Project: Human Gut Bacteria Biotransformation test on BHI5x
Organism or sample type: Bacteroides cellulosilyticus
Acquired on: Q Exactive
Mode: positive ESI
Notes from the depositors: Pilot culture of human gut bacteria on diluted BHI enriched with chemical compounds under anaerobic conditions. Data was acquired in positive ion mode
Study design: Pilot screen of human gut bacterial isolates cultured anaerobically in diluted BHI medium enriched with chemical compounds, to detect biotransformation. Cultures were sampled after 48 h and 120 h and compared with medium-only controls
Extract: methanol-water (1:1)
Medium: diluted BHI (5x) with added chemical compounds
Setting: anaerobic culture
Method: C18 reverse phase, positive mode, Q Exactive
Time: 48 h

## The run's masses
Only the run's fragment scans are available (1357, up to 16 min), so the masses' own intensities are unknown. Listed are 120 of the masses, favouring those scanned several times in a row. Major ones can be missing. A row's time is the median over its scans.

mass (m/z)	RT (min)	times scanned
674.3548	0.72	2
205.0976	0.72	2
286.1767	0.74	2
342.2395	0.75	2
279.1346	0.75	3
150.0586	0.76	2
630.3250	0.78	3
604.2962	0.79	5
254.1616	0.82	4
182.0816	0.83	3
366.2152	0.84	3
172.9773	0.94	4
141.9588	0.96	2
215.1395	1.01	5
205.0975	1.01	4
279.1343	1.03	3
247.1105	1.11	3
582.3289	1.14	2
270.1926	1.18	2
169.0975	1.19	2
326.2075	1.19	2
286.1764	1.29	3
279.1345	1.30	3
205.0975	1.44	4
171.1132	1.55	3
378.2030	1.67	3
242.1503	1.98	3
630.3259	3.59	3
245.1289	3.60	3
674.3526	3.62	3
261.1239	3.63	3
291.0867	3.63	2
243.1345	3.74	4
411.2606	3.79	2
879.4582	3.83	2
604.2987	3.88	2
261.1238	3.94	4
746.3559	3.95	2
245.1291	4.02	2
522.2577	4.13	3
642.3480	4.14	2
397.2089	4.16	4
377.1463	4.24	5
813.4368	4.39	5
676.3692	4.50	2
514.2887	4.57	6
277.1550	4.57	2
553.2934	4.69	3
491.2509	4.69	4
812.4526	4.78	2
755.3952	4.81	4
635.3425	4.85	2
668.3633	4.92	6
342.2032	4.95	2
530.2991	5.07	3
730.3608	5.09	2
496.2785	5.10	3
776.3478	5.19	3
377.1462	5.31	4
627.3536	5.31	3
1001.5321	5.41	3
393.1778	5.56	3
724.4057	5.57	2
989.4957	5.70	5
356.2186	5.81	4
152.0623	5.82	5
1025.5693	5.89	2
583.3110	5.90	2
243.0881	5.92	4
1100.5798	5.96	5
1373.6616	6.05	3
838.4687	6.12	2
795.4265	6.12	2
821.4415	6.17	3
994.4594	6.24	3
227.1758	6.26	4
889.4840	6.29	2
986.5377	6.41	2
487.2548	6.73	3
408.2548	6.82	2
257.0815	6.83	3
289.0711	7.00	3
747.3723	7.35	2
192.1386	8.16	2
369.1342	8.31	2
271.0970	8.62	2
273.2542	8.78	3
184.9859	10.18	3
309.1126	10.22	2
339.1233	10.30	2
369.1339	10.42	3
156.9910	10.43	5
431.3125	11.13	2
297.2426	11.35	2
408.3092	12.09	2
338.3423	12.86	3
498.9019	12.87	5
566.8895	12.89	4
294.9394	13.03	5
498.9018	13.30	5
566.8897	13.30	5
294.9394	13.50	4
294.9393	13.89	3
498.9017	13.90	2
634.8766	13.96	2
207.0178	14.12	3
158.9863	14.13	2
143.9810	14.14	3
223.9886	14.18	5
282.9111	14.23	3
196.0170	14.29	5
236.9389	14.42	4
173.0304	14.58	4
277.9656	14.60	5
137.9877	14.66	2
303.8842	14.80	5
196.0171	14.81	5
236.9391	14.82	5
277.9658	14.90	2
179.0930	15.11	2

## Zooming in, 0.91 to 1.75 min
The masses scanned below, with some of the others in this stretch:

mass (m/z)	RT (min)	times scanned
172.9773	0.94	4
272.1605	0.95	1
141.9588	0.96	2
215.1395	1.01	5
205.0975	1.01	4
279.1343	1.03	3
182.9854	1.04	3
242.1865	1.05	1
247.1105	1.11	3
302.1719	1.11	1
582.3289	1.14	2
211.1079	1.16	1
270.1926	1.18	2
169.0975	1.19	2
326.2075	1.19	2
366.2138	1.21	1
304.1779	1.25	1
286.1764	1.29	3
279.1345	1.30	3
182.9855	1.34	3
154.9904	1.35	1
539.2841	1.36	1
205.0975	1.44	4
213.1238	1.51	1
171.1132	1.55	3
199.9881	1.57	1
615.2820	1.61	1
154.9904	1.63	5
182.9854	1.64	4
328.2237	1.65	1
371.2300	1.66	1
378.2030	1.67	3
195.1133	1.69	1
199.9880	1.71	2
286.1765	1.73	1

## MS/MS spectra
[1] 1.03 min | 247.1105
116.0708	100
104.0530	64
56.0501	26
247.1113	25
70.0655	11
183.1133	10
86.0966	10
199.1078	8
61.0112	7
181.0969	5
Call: Likely Methionylproline, CSCCC(N)C(=O)N1CCCC1C(=O)O or a close isomer (C10H18N2O3S, [M+H]+). Class: Carboxylic acids and derivatives.
Fragment ions: m/z 56.0501 C3H6N+; m/z 61.0112 C2H5S+; m/z 70.0655 C4H8N+; m/z 86.0966 C5H12N+; m/z 104.0530 C4H10NS+; m/z 116.0708 C5H10NO2+; m/z 181.0969 C9H13N2O2+; m/z 183.1133 C9H15N2O2+; m/z 199.1078 C9H15N2O3+; m/z 247.1113 C10H19N2O3S+ (precursor)

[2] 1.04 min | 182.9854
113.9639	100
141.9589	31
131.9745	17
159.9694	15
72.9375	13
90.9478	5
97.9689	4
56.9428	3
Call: Reads as inorganic or metal-containing ion.

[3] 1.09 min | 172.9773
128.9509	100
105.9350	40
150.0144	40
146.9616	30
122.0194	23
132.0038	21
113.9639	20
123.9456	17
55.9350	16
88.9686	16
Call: Reads as inorganic or metal-containing ion.

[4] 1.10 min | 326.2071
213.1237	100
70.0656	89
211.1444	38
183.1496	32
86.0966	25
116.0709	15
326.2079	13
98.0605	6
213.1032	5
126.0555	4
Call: [M+H]+ of C16H27N3O4; a weak lead is Ile-Pro-Pro, CCC(C)C(N)C(=O)N1CCCC1C(=O)N1CCCC1C(=O)O or something close to it. Class: Polypeptides.
Fragment ions: m/z 70.0656 C4H8N+; m/z 86.0966 C5H12N+; m/z 98.0605 C5H8NO+; m/z 116.0709 C5H10NO2+; m/z 183.1496 C10H19N2O+; m/z 211.1444 C11H19N2O2+; m/z 213.1032 C13H13N2O+; m/z 213.1237 C10H17N2O3+; m/z 326.2079 C16H28N3O4+ (precursor)

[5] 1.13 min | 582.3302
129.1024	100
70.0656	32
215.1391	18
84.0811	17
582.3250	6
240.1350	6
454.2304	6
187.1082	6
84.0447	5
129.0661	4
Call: Formula: undetermined. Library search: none.

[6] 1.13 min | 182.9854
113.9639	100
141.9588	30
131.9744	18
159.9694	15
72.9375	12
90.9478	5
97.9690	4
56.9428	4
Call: Reads as inorganic or metal-containing ion.

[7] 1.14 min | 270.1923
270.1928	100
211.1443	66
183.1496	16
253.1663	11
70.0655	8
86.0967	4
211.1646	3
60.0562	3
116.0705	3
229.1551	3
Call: [M+H]+ of C12H23N5O2; a weak lead is cyclo(L-Leu-Arg), CC(C)CC1NC(=O)C(CCCNC(=N)N)NC1=O or something close to it. Class: Carboxylic acids and derivatives.
Fragment ions: m/z 70.0655 C4H8N+; m/z 86.0967 C5H12N+; m/z 116.0705 C5H10NO2+; m/z 183.1496 C10H19N2O+; m/z 211.1443 C11H19N2O2+; m/z 253.1663 C12H21N4O2+; m/z 270.1928 C12H24N5O2+ (precursor)
Possible structures for C12H23N5O2 [M+H]+ (probability): cyclo(L-Leu-Arg), CC(C)CC1NC(=O)C(CCCNC(=N)N)NC1=O (0.44); CCC(C)C1NC(=O)C(CCCNC(=N)N)NC1=O (in silico) (0.07); not listed (0.49)

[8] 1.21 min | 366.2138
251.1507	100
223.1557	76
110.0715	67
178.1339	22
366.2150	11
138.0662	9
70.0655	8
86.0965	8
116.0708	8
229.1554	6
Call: Ion C17H28N5O4+, likely [M+H]+ of C17H27N5O4; structure open. Class: Carboxylic acids and derivatives.
Fragment ions: m/z 70.0655 C4H8N+; m/z 86.0965 C5H12N+; m/z 110.0715 C5H8N3+; m/z 116.0708 C5H10NO2+; m/z 138.0662 C6H8N3O+; m/z 178.1339 C10H16N3+; m/z 223.1557 C11H19N4O+; m/z 229.1554 C11H21N2O3+; m/z 251.1507 C12H19N4O2+; m/z 366.2150 C17H28N5O4+ (precursor)
Possible structures for C17H27N5O4 [M+H]+ (probability): CCC(C)C(NC(=O)C(N)Cc1cnc[nH]1)C(=O)N1CCCC1C(=O)O (0.17); CC(C)CC(NC(=O)C(N)Cc1cnc[nH]1)C(=O)N1CCCC1C(=O)O (0.16); not listed (0.67)

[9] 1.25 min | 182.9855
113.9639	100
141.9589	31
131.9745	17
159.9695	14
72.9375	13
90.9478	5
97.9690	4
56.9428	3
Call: Reads as inorganic or metal-containing ion.

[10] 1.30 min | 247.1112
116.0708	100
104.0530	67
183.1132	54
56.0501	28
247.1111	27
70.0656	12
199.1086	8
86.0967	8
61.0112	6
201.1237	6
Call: [M+H]+ of C10H18N2O3S; a weak lead is Methionylproline, CSCCC(N)C(=O)N1CCCC1C(=O)O or something close to it. Class: Carboxylic acids and derivatives. A better scan would help confirm this.
Fragment ions: m/z 56.0501 C3H6N+; m/z 61.0112 C2H5S+; m/z 70.0656 C4H8N+; m/z 86.0967 C5H12N+; m/z 104.0530 C4H10NS+; m/z 116.0708 C5H10NO2+; m/z 183.1132 C9H15N2O2+; m/z 199.1086 C9H15N2O3+; m/z 201.1237 C9H17N2O3+; m/z 247.1111 C10H19N2O3S+ (precursor)

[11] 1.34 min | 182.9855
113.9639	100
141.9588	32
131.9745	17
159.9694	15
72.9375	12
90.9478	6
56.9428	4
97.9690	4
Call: Reads as inorganic or metal-containing ion.

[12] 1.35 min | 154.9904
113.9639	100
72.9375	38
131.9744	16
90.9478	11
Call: Reads as inorganic or metal-containing ion.

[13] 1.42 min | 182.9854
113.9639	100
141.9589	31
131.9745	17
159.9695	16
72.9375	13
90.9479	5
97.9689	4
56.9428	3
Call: Reads as inorganic or metal-containing ion.

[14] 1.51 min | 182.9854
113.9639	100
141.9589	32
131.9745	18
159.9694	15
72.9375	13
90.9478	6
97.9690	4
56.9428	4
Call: Reads as inorganic or metal-containing ion.

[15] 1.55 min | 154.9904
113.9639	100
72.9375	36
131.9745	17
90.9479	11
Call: Reads as inorganic or metal-containing ion.

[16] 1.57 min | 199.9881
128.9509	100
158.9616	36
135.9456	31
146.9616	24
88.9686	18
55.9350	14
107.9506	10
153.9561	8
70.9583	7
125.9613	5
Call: Reads as inorganic or metal-containing ion.

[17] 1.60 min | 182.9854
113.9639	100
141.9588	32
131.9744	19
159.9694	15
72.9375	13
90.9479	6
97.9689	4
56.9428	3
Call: Reads as inorganic or metal-containing ion.

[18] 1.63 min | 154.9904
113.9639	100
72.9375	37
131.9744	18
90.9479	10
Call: Reads as inorganic or metal-containing ion.

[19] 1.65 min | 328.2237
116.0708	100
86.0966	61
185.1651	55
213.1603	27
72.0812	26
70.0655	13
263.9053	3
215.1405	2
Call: Ion C16H30N3O4+, likely [M+H]+ of C16H29N3O4; structure open. Class: Carboxylic acids and derivatives.
Fragment ions: m/z 70.0655 C4H8N+; m/z 72.0812 C4H10N+; m/z 86.0966 C5H12N+; m/z 116.0708 C5H10NO2+; m/z 185.1651 C10H21N2O+; m/z 213.1603 C11H21N2O2+
Possible structures for C16H29N3O4 [M+H]+ (probability): Ile-Val-Pro, CCC(C)C(N)C(=O)NC(C(=O)N1CCCC1C(=O)O)C(C)C (0.10); Val-Ile-Pro, CCC(C)C(NC(=O)C(N)C(C)C)C(=O)N1CCCC1C(=O)O (0.08); Leu-Val-Pro, CC(C)CC(N)C(=O)NC(C(=O)N1CCCC1C(=O)O)C(C)C (0.06); Val-Leu-Pro, CC(C)CC(NC(=O)C(N)C(C)C)C(=O)N1CCCC1C(=O)O (0.04); not listed (0.72)

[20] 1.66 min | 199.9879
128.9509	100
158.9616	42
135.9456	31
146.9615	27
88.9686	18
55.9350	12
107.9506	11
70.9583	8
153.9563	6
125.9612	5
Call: Reads as inorganic or metal-containing ion.

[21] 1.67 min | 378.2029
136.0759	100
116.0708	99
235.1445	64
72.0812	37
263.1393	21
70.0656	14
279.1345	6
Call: Ion C19H28N3O5+, likely [M+H]+ of C19H27N3O5; structure open. Class: Carboxylic acids and derivatives.
Fragment ions: m/z 70.0656 C4H8N+; m/z 72.0812 C4H10N+; m/z 116.0708 C5H10NO2+; m/z 136.0759 C8H10NO+; m/z 235.1445 C13H19N2O2+; m/z 263.1393 C14H19N2O3+; m/z 279.1345 C14H19N2O4+
Possible structures for C19H27N3O5 [M+H]+ (probability): Val-Tyr-Pro, CC(C)C(N)C(=O)NC(Cc1ccc(O)cc1)C(=O)N1CCCC1C(=O)O (0.27); Tyr-Val-Pro, CC(C)C(NC(=O)C(N)Cc1ccc(O)cc1)C(=O)N1CCCC1C(=O)O (0.20); not listed (0.53)

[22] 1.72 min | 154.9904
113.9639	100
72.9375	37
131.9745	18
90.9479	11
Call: Reads as inorganic or metal-containing ion.

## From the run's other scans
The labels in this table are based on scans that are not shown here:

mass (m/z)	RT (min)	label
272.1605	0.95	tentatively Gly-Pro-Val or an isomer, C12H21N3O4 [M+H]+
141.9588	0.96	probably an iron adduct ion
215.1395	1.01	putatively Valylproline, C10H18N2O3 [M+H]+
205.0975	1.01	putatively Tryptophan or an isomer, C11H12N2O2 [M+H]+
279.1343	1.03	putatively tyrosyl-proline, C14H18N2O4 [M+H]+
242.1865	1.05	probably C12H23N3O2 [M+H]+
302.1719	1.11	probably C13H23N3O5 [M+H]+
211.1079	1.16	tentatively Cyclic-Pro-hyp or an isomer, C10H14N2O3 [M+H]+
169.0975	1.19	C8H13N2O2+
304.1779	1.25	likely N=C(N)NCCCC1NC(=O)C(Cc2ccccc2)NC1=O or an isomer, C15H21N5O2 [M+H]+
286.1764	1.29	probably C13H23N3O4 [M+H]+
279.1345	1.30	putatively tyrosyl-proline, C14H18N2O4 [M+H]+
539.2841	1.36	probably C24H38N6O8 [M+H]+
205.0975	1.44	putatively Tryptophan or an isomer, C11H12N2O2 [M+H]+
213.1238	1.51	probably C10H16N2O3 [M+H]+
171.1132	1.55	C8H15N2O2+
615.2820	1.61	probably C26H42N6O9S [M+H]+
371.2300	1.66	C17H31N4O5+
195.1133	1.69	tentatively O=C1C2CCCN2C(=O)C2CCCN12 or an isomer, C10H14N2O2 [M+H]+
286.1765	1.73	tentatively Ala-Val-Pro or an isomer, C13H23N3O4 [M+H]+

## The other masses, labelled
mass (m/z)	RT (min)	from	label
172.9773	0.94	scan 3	probably an inorganic or metal-containing ion
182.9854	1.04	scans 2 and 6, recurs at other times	probably an inorganic or metal-containing ion (perhaps background, or a peak's tail)
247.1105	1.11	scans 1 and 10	likely Methionylproline or an isomer, C10H18N2O3S [M+H]+
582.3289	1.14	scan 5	no label
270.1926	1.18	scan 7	tentatively cyclo(L-Leu-Arg) or an isomer, C12H23N5O2 [M+H]+
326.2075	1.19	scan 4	tentatively Ile-Pro-Pro or an isomer, C16H27N3O4 [M+H]+
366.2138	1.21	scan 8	probably C17H27N5O4 [M+H]+
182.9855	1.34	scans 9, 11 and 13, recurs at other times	probably an inorganic or metal-containing ion (perhaps background, or a peak's tail)
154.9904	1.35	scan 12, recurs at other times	probably an inorganic or metal-containing ion (perhaps background, or a peak's tail)
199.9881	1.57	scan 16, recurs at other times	probably an inorganic or metal-containing ion (perhaps background, or a peak's tail)
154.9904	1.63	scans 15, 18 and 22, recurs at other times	probably an inorganic or metal-containing ion (perhaps background, or a peak's tail)
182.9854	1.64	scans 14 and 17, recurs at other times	probably an inorganic or metal-containing ion (perhaps background, or a peak's tail)
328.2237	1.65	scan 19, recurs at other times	probably C16H29N3O4 [M+H]+ (perhaps background, or a peak's tail)
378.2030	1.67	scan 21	probably C19H27N3O5 [M+H]+
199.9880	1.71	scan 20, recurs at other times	probably an inorganic or metal-containing ion (perhaps background, or a peak's tail)